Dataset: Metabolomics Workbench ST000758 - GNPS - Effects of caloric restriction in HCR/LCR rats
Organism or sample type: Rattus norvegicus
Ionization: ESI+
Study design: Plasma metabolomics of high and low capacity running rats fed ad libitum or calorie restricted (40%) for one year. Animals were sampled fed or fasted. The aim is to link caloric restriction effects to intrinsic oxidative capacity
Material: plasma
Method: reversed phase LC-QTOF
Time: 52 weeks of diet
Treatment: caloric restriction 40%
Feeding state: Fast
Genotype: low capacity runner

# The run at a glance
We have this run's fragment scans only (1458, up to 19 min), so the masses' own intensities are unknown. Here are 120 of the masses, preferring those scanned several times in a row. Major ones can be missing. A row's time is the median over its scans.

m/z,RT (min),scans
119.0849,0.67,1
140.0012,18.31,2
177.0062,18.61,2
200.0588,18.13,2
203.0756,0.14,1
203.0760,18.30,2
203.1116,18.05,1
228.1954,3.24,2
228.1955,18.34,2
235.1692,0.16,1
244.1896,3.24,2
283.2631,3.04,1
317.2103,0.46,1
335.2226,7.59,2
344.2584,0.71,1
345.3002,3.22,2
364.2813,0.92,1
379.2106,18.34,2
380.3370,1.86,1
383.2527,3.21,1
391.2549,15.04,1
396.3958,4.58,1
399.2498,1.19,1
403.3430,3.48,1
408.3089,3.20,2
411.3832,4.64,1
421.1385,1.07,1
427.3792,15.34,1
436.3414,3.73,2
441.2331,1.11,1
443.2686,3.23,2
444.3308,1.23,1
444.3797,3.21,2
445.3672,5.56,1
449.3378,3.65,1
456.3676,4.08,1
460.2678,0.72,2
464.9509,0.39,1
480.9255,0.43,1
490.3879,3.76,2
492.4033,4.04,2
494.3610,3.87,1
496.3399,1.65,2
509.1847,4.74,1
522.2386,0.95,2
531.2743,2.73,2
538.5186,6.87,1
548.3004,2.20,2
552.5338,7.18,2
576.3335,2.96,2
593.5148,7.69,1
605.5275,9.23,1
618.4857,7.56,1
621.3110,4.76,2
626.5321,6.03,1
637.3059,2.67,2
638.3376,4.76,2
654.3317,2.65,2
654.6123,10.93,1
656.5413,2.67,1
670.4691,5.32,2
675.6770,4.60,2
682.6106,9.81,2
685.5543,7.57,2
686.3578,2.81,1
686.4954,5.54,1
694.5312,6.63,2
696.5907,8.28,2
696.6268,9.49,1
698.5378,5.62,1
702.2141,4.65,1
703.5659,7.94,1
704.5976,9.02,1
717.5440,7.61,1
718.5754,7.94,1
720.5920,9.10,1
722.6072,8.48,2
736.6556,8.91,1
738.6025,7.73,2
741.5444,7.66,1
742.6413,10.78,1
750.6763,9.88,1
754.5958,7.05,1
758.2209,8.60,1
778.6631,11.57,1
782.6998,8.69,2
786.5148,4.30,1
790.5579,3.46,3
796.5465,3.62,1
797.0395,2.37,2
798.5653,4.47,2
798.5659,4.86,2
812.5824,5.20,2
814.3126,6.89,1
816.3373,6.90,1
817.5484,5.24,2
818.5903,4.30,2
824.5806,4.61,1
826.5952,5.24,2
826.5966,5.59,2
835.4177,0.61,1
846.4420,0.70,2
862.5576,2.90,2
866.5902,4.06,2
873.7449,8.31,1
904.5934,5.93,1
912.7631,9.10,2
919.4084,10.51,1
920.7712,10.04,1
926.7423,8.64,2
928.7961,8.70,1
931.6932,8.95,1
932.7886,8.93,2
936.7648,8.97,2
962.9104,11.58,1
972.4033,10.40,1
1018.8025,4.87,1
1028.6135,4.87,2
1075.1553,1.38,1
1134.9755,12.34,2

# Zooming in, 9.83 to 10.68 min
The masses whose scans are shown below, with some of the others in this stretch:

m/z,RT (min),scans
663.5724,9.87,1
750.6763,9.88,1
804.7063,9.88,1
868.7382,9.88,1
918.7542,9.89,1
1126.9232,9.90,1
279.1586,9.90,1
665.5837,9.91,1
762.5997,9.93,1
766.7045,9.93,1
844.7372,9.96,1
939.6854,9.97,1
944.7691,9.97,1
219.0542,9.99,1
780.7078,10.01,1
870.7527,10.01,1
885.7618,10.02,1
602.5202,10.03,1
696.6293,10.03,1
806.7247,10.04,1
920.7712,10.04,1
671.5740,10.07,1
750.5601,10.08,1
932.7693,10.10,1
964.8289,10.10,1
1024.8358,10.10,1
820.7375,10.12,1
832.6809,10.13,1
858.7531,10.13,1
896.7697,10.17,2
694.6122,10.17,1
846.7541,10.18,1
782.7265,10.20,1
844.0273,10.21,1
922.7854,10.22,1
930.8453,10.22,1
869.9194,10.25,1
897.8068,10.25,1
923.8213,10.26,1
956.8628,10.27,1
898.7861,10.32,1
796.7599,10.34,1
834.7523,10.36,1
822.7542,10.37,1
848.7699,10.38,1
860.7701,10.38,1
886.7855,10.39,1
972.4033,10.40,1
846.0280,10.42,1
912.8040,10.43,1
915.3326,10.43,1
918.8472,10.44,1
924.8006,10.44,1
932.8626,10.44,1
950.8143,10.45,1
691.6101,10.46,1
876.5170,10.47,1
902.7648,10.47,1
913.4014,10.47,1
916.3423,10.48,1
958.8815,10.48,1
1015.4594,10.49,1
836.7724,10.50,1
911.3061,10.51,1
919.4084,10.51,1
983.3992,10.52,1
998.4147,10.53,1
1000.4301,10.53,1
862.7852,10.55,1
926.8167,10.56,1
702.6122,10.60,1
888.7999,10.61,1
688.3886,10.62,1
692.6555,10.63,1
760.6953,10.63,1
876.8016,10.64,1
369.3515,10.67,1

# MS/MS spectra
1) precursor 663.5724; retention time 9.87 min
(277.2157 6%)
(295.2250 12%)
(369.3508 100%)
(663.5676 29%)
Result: C45H75O3+; most likely C45H74O3 as [M+H]+. No structure assigned. Confidence 0.98. Likely class: Steroids and steroid derivatives.
Candidates for C45H74O3 [M+H]+, with the chance of each: CCCCCc1oc(CCCCCCC(=O)OC2CCC3(C)C(=CCC4C3CCC3(C)C(C(C)CCCC(C)C)CCC43)C2)c(C)c1C 0.14; not listed 0.86
Assigned peaks: 277.2157 C18H29O2+; 369.3508 C27H45+; 663.5676 C45H75O3+ (precursor)

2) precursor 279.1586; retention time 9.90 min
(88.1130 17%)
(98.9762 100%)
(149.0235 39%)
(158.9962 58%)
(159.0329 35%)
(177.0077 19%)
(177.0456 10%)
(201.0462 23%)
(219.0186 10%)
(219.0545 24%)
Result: Likely calcium adduct ion: CaC10H27N2O4+. Confidence 0.73.

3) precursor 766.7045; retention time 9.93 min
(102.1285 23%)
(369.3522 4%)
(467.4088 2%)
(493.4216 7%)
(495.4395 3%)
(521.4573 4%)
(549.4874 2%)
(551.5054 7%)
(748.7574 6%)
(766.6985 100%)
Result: Low-mass fragments fit 102.1285 C6H16N+.

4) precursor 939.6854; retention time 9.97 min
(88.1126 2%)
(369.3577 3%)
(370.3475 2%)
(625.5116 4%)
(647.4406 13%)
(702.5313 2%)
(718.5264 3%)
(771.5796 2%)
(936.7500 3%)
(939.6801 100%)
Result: Ion formula probably C59H96KO6+.
Assigned peaks: 625.5116 C43H70K+; 647.4406 C40H64KO4+; 702.5313 C45H75KO3+•; 718.5264 C45H75KO4+•; 939.6801 C59H96KO6+ (precursor)

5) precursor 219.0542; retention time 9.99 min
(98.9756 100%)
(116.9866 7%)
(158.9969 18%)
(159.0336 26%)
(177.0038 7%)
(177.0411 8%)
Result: Reads as metal adduct ion. Confidence 0.60.

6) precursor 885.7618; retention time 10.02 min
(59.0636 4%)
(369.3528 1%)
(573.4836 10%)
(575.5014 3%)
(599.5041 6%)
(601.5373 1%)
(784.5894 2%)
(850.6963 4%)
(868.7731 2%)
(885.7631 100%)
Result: Ion formula probably C55H101N2O6+. This ion alone may not settle the call. Confidence 0.81.
Assigned peaks: 369.3528 C27H45+; 573.4836 C32H65N2O6+; 599.5041 C39H67O4+; 601.5373 C36H73O6+; 885.7631 C55H101N2O6+ (precursor)

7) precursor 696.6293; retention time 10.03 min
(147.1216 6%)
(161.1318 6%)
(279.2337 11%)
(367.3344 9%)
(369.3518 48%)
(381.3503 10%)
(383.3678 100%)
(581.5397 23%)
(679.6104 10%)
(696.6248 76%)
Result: C46H82NO3+; most likely C46H78O3 as [M+NH4]+. No structure assigned. Confidence 0.71.
Candidates for C46H78O3 [M+NH4]+, with the chance of each: CCCCCC=CC=CC(O)CCCCCCCC(=O)OC1CCC2(C)C(=CCC3C2CCC2(C)C(C(C)CCC(C)C(C)C)CCC32)C1 (in silico) 0.05; CCCCCC(O)C=CC=CCCCCCCCC(=O)OC1CCC2(C)C(=CCC3C2CCC2(C)C(C(C)CCC(C)C(C)C)CCC32)C1 (in silico) 0.04; CCCCCC1OC1CC=CCCCCCCCC(=O)OC1CCC2(C)C(=CCC3C2CCC2(C)C(C(C)CCC(C)C(C)C)CCC32)C1 (in silico) 0.03; not listed 0.88
Assigned peaks: 161.1318 C12H17+; 279.2337 C18H31O2+; 367.3344 C27H43+; 369.3518 C27H45+; 381.3503 C28H45+; 383.3678 C28H47+; 696.6248 C46H82NO3+ (precursor)

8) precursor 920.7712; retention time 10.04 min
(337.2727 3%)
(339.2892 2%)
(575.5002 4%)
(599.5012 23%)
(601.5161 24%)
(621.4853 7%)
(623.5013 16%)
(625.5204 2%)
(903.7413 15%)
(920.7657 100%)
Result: Level 3: TG 56:8 | C59H98O6 | [M+NH4]+.
Assigned peaks: 337.2727 C21H37O3+; 339.2892 C21H39O3+; 599.5012 C39H67O4+; 601.5161 C39H69O4+; 621.4853 C41H65O4+; 623.5013 C41H67O4+; 625.5204 C41H69O4+; 903.7413 C59H99O6+ (loss of NH3); 920.7657 C59H102NO6+ (precursor)

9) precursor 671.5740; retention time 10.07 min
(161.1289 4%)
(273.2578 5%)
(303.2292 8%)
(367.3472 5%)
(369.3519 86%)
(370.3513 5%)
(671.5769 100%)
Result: A weak lead: CE 20:5, C47H74O2, [M+H]+. Confidence 0.65.
Assigned peaks: 273.2578 C20H33+; 369.3519 C27H45+; 671.5769 C47H75O2+ (precursor)

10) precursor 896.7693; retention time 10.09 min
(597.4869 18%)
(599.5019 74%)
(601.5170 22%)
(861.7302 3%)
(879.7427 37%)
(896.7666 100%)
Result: Level 3: TG 54:6 | C57H98O6 | [M+NH4]+. Only the total of carbons and double bonds is known.
Assigned peaks: 597.4869 C39H65O4+; 599.5019 C39H67O4+; 601.5170 C39H69O4+; 861.7302 C57H97O5+ (loss of H2O + NH3); 879.7427 C57H99O6+ (loss of NH3); 896.7666 C57H102NO6+ (precursor)

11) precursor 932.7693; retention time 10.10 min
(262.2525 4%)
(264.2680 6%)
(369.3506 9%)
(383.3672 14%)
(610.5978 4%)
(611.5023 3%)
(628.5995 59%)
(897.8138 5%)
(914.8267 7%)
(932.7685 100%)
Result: Ion formula probably C60H102NO6+.
Assigned peaks: 262.2525 C18H32N+; 264.2680 C18H34N+; 369.3506 C27H45+; 383.3672 C28H47+; 611.5023 C40H67O4+; 932.7685 C60H102NO6+ (precursor)

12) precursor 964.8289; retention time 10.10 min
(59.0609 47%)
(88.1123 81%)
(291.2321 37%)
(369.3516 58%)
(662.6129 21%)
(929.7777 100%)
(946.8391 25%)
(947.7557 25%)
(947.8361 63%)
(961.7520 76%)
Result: Ion formula probably C62H110NO6+.

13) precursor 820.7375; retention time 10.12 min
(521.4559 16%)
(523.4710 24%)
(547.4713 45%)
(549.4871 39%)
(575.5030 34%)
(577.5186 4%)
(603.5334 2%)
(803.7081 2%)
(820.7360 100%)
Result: Lipid: TG 48:2 (C51H94O6, [M+NH4]+).
Assigned peaks: 521.4559 C33H61O4+; 523.4710 C33H63O4+; 547.4713 C35H63O4+; 549.4871 C35H65O4+; 575.5030 C37H67O4+; 577.5186 C37H69O4+; 603.5334 C39H71O4+; 820.7360 C51H98NO6+ (precursor)

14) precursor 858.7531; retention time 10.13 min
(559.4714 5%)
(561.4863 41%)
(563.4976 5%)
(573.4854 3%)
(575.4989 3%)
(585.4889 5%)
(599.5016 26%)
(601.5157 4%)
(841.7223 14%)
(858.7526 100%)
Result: Lipid: TG 51:4 (C54H96O6, [M+NH4]+).
Assigned peaks: 559.4714 C36H63O4+; 561.4863 C36H65O4+; 573.4854 C37H65O4+; 585.4889 C38H65O4+; 599.5016 C39H67O4+; 858.7526 C54H100NO6+ (precursor)

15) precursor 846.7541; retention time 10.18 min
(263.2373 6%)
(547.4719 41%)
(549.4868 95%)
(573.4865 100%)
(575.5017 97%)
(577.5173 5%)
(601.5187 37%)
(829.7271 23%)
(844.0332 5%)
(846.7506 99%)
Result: [M+NH4]+ of TG 50:3, C53H96O6 (rule-based lipid annotation).
Assigned peaks: 263.2373 C18H31O+; 547.4719 C35H63O4+; 549.4868 C35H65O4+; 573.4865 C37H65O4+; 575.5017 C37H67O4+; 577.5173 C37H69O4+; 601.5187 C39H69O4+; 829.7271 C53H97O6+ (loss of NH3); 846.7506 C53H100NO6+ (precursor)

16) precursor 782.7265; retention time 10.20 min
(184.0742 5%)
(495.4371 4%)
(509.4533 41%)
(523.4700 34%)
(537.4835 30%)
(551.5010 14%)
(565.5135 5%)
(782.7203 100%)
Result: Level 3: TG 45:0 | C48H92O6 | [M+NH4]+. Sum composition; the individual chains are not resolved.
Assigned peaks: 523.4700 C33H63O4+; 551.5010 C35H67O4+; 782.7203 C48H96NO6+ (precursor)

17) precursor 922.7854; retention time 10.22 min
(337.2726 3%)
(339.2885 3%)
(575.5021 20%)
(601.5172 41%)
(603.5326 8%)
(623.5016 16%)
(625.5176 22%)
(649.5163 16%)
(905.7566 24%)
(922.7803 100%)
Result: Lipid: TG 56:7 (C59H100O6, [M+NH4]+).
Assigned peaks: 337.2726 C21H37O3+; 339.2885 C21H39O3+; 575.5021 C37H67O4+; 601.5172 C39H69O4+; 603.5326 C39H71O4+; 623.5016 C41H67O4+; 625.5176 C41H69O4+; 649.5163 C43H69O4+; 905.7566 C59H101O6+ (loss of NH3); 922.7803 C59H104NO6+ (precursor)

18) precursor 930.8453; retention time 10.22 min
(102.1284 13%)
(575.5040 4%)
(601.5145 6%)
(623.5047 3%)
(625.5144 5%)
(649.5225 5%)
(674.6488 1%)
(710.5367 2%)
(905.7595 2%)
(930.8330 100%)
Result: Ion formula probably C59H112NO6+.

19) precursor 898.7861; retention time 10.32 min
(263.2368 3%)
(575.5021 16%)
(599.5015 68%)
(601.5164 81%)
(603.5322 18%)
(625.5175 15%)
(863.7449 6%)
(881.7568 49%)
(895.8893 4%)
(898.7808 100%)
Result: triacylglycerol; TG 54:5; C57H100O6; [M+NH4]+.
Assigned peaks: 263.2368 C18H31O+; 575.5021 C37H67O4+; 599.5015 C39H67O4+; 601.5164 C39H69O4+; 603.5322 C39H71O4+; 625.5175 C41H69O4+; 863.7449 C57H99O5+ (loss of H2O + NH3); 881.7568 C57H101O6+ (loss of NH3); 898.7808 C57H104NO6+ (precursor)

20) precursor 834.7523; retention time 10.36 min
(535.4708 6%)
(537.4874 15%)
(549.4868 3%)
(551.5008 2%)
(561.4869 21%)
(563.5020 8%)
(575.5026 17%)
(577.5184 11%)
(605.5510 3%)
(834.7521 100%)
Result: [M+NH4]+ of TG 49:2, C52H96O6 (rule-based lipid annotation). Only the total of carbons and double bonds is known.
Assigned peaks: 535.4708 C34H63O4+; 537.4874 C34H65O4+; 549.4868 C35H65O4+; 551.5008 C35H67O4+; 561.4869 C36H65O4+; 563.5020 C36H67O4+; 575.5026 C37H67O4+; 577.5184 C37H69O4+; 605.5510 C39H73O4+; 834.7521 C52H100NO6+ (precursor)

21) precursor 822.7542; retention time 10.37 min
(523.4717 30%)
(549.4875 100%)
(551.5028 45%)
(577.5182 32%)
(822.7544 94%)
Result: Lipid: TG 48:1 (C51H96O6, [M+NH4]+).
Assigned peaks: 523.4717 C33H63O4+; 549.4875 C35H65O4+; 551.5028 C35H67O4+; 577.5182 C37H69O4+; 822.7544 C51H100NO6+ (precursor)

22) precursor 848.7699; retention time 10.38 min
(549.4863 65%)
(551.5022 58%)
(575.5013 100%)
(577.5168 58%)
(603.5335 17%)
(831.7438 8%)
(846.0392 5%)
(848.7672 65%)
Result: triacylglycerol; TG 50:2; C53H98O6; [M+NH4]+.
Assigned peaks: 549.4863 C35H65O4+; 551.5022 C35H67O4+; 575.5013 C37H67O4+; 577.5168 C37H69O4+; 603.5335 C39H71O4+; 831.7438 C53H99O6+ (loss of NH3); 848.7672 C53H102NO6+ (precursor)

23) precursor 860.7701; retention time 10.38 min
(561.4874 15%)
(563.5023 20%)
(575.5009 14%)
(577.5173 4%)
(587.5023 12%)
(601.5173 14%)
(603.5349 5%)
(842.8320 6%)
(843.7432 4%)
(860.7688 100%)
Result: triacylglycerol; TG 51:3; C54H98O6; [M+NH4]+.
Assigned peaks: 561.4874 C36H65O4+; 563.5023 C36H67O4+; 575.5009 C37H67O4+; 577.5173 C37H69O4+; 587.5023 C38H67O4+; 601.5173 C39H69O4+; 603.5349 C39H71O4+; 843.7432 C54H99O6+ (loss of NH3); 860.7688 C54H102NO6+ (precursor)

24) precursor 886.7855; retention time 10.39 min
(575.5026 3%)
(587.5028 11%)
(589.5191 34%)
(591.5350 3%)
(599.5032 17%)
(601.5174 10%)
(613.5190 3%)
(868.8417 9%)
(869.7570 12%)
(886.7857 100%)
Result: [M+NH4]+ of TG 53:4, C56H100O6 (rule-based lipid annotation).
Assigned peaks: 575.5026 C37H67O4+; 587.5028 C38H67O4+; 589.5191 C38H69O4+; 591.5350 C38H71O4+; 599.5032 C39H67O4+; 601.5174 C39H69O4+; 613.5190 C40H69O4+; 869.7570 C56H101O6+ (loss of NH3); 886.7857 C56H104NO6+ (precursor)

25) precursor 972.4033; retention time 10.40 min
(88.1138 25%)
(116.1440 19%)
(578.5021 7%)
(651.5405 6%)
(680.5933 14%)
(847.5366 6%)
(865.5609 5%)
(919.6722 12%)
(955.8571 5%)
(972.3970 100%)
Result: Low-mass fragments fit 116.1440 C7H18N+.

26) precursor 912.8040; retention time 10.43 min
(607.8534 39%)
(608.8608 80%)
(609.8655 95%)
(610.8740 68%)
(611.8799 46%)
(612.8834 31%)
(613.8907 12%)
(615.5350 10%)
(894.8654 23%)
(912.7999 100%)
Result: Ion formula probably C58H106NO6+. Much of the strong signal is not assigned to this ion.

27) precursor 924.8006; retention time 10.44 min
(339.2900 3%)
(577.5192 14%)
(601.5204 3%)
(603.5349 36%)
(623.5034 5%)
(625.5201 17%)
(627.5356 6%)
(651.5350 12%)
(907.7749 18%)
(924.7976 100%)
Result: Lipid: TG 56:6 (C59H102O6, [M+NH4]+).
Assigned peaks: 339.2900 C21H39O3+; 577.5192 C37H69O4+; 601.5204 C39H69O4+; 603.5349 C39H71O4+; 623.5034 C41H67O4+; 625.5201 C41H69O4+; 627.5356 C41H71O4+; 651.5350 C43H71O4+; 907.7749 C59H103O6+ (loss of NH3); 924.7976 C59H106NO6+ (precursor)

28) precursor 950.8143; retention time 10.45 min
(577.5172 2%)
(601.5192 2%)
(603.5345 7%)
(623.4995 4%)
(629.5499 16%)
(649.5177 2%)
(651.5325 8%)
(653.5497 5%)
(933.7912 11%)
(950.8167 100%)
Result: Level 3: TG 58:7 | C61H104O6 | [M+NH4]+.
Assigned peaks: 577.5172 C37H69O4+; 601.5192 C39H69O4+; 603.5345 C39H71O4+; 629.5499 C41H73O4+; 649.5177 C43H69O4+; 651.5325 C43H71O4+; 653.5497 C43H73O4+; 933.7912 C61H105O6+ (loss of NH3); 950.8167 C61H108NO6+ (precursor)

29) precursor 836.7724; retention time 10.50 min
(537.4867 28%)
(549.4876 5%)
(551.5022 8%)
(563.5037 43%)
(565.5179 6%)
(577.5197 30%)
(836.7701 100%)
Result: Lipid: TG 49:1 (C52H98O6, [M+NH4]+). Sum composition; the individual chains are not resolved.
Assigned peaks: 537.4867 C34H65O4+; 549.4876 C35H65O4+; 551.5022 C35H67O4+; 563.5037 C36H67O4+; 565.5179 C36H69O4+; 577.5197 C37H69O4+; 836.7701 C52H102NO6+ (precursor)

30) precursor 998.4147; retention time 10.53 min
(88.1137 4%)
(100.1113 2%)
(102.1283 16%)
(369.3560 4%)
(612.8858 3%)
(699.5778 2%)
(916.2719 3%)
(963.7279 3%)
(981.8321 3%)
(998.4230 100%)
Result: Low-mass fragments fit 102.1283 C6H16N+, 100.1113 C6H14N+.

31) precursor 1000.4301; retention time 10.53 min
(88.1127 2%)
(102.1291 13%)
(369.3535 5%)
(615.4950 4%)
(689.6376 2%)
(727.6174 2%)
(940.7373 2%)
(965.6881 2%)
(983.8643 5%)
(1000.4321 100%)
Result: Low-mass fragments fit 88.1127 C5H14N+.

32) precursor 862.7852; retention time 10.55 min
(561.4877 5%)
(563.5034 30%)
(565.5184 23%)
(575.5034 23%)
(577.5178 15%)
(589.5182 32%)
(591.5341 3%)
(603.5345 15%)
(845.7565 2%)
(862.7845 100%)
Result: triacylglycerol; TG 51:2; C54H100O6; [M+NH4]+.
Assigned peaks: 561.4877 C36H65O4+; 563.5034 C36H67O4+; 565.5184 C36H69O4+; 575.5034 C37H67O4+; 577.5178 C37H69O4+; 589.5182 C38H69O4+; 591.5341 C38H71O4+; 603.5345 C39H71O4+; 845.7565 C54H101O6+ (loss of NH3); 862.7845 C54H104NO6+ (precursor)

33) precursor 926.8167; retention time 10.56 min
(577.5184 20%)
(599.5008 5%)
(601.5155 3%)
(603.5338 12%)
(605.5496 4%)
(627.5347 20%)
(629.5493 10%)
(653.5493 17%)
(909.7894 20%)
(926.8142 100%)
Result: Level 3: TG 56:5 | C59H104O6 | [M+NH4]+.
Assigned peaks: 577.5184 C37H69O4+; 599.5008 C39H67O4+; 603.5338 C39H71O4+; 605.5496 C39H73O4+; 627.5347 C41H71O4+; 629.5493 C41H73O4+; 653.5493 C43H73O4+; 909.7894 C59H105O6+ (loss of NH3); 926.8142 C59H108NO6+ (precursor)

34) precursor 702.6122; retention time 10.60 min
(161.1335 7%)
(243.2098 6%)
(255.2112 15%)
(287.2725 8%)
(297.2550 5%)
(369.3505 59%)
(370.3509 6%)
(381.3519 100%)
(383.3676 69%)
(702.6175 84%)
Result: SE 28:1/20:5, CCC=CCC=CCC=CCC=CCC=CCCCC(=O)OC1CCC2(C)C(=CCC3C2CCC2(C)C(C(C)CCC(C)C(C)C)CCC32)C1 or a close isomer (C48H76O2, [M+NH4]+). Confidence 0.94. Likely class: Steroids and steroid derivatives.
Candidates for C48H76O2 [M+NH4]+, with the chance of each: SE 28:1/20:5, CCC=CCC=CCC=CCC=CCC=CCCCC(=O)OC1CCC2(C)C(=CCC3C2CCC2(C)C(C(C)CCC(C)C(C)C)CCC32)C1 0.46; not listed 0.54
Assigned peaks: 161.1335 C12H17+; 243.2098 C18H27+; 255.2112 C19H27+; 287.2725 C21H35+; 369.3505 C27H45+; 381.3519 C28H45+; 383.3676 C28H47+; 702.6175 C48H80NO2+ (precursor)

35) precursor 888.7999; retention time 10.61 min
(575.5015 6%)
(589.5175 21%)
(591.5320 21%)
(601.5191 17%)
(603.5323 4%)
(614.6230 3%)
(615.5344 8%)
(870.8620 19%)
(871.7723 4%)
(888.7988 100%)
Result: [M+NH4]+ of TG 53:3, C56H102O6 (rule-based lipid annotation).
Assigned peaks: 575.5015 C37H67O4+; 589.5175 C38H69O4+; 591.5320 C38H71O4+; 601.5191 C39H69O4+; 603.5323 C39H71O4+; 614.6230 C42H80NO+; 615.5344 C40H71O4+; 871.7723 C56H103O6+ (loss of NH3); 888.7988 C56H106NO6+ (precursor)

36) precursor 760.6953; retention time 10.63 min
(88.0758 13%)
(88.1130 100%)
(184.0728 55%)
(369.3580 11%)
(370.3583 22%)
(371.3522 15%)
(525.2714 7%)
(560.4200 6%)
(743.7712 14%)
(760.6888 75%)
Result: Low-mass fragments fit 88.1130 C5H14N+, 88.0758 C4H10NO+.

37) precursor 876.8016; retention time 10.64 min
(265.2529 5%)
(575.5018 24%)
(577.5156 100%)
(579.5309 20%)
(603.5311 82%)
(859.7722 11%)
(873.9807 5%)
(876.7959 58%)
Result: triacylglycerol; TG 52:2; C55H102O6; [M+NH4]+.
Assigned peaks: 265.2529 C18H33O+; 575.5018 C37H67O4+; 859.7722 C55H103O6+ (loss of NH3); 876.7959 C55H106NO6+ (precursor)

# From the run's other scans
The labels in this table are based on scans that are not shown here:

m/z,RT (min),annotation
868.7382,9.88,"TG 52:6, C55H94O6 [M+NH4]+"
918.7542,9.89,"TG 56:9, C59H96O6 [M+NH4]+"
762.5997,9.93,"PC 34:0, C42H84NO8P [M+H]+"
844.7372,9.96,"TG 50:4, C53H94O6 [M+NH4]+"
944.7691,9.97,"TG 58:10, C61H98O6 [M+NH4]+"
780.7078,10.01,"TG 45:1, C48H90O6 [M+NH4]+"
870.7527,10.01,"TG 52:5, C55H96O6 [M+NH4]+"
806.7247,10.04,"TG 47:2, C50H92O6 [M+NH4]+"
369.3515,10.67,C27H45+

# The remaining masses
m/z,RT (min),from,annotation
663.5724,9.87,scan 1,probably C45H74O3 [M+H]+
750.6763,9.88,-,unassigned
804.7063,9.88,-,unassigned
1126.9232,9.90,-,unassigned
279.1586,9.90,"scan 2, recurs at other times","probably a calcium adduct ion (perhaps background, or a peak's tail)"
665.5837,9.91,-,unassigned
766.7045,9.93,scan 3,unassigned
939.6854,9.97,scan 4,tentatively C59H96KO6+
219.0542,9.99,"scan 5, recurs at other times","probably a metal adduct ion (perhaps background, or a peak's tail)"
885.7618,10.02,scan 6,tentatively C55H101N2O6+
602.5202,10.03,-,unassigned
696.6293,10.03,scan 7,probably C46H78O3 [M+NH4]+
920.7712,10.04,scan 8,"TG 56:8, C59H98O6 [M+NH4]+"
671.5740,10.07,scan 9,"tentatively CE 20:5, C47H74O2 [M+H]+"
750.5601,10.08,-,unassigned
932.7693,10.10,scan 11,tentatively C60H102NO6+
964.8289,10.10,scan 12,tentatively C62H110NO6+
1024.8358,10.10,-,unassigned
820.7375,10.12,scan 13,"TG 48:2, C51H94O6 [M+NH4]+"
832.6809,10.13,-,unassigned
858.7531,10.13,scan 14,"TG 51:4, C54H96O6 [M+NH4]+"
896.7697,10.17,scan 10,"TG 54:6, C57H98O6 [M+NH4]+"
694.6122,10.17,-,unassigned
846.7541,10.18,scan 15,"TG 50:3, C53H96O6 [M+NH4]+"
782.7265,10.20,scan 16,"TG 45:0, C48H92O6 [M+NH4]+"
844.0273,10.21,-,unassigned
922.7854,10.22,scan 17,"TG 56:7, C59H100O6 [M+NH4]+"
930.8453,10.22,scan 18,tentatively C59H112NO6+
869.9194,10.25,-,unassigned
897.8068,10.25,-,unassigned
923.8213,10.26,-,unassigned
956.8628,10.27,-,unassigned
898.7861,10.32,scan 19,"TG 54:5, C57H100O6 [M+NH4]+"
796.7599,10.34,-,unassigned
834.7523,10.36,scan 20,"TG 49:2, C52H96O6 [M+NH4]+"
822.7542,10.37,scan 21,"TG 48:1, C51H96O6 [M+NH4]+"
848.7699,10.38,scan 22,"TG 50:2, C53H98O6 [M+NH4]+"
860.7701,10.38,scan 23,"TG 51:3, C54H98O6 [M+NH4]+"
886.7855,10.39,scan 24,"TG 53:4, C56H100O6 [M+NH4]+"
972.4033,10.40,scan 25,unassigned
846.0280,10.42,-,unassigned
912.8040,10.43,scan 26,tentatively C58H106NO6+ (the spectrum may be mixed)
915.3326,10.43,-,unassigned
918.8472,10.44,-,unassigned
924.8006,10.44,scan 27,"TG 56:6, C59H102O6 [M+NH4]+"
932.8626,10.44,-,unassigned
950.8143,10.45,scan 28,"TG 58:7, C61H104O6 [M+NH4]+"
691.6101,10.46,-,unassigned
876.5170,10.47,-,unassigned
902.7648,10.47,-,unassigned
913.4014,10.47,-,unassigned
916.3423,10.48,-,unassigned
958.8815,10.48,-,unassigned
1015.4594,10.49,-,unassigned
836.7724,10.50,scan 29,"TG 49:1, C52H98O6 [M+NH4]+"
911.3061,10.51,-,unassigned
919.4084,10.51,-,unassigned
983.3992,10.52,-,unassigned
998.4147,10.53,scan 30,unassigned
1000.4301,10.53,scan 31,unassigned
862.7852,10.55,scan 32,"TG 51:2, C54H100O6 [M+NH4]+"
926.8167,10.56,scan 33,"TG 56:5, C59H104O6 [M+NH4]+"
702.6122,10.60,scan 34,"SE 28:1/20:5 or an isomer, C48H76O2 [M+NH4]+"
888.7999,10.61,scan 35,"TG 53:3, C56H102O6 [M+NH4]+"
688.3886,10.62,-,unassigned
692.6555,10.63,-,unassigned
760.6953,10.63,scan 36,unassigned
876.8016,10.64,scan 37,"TG 52:2, C55H102O6 [M+NH4]+"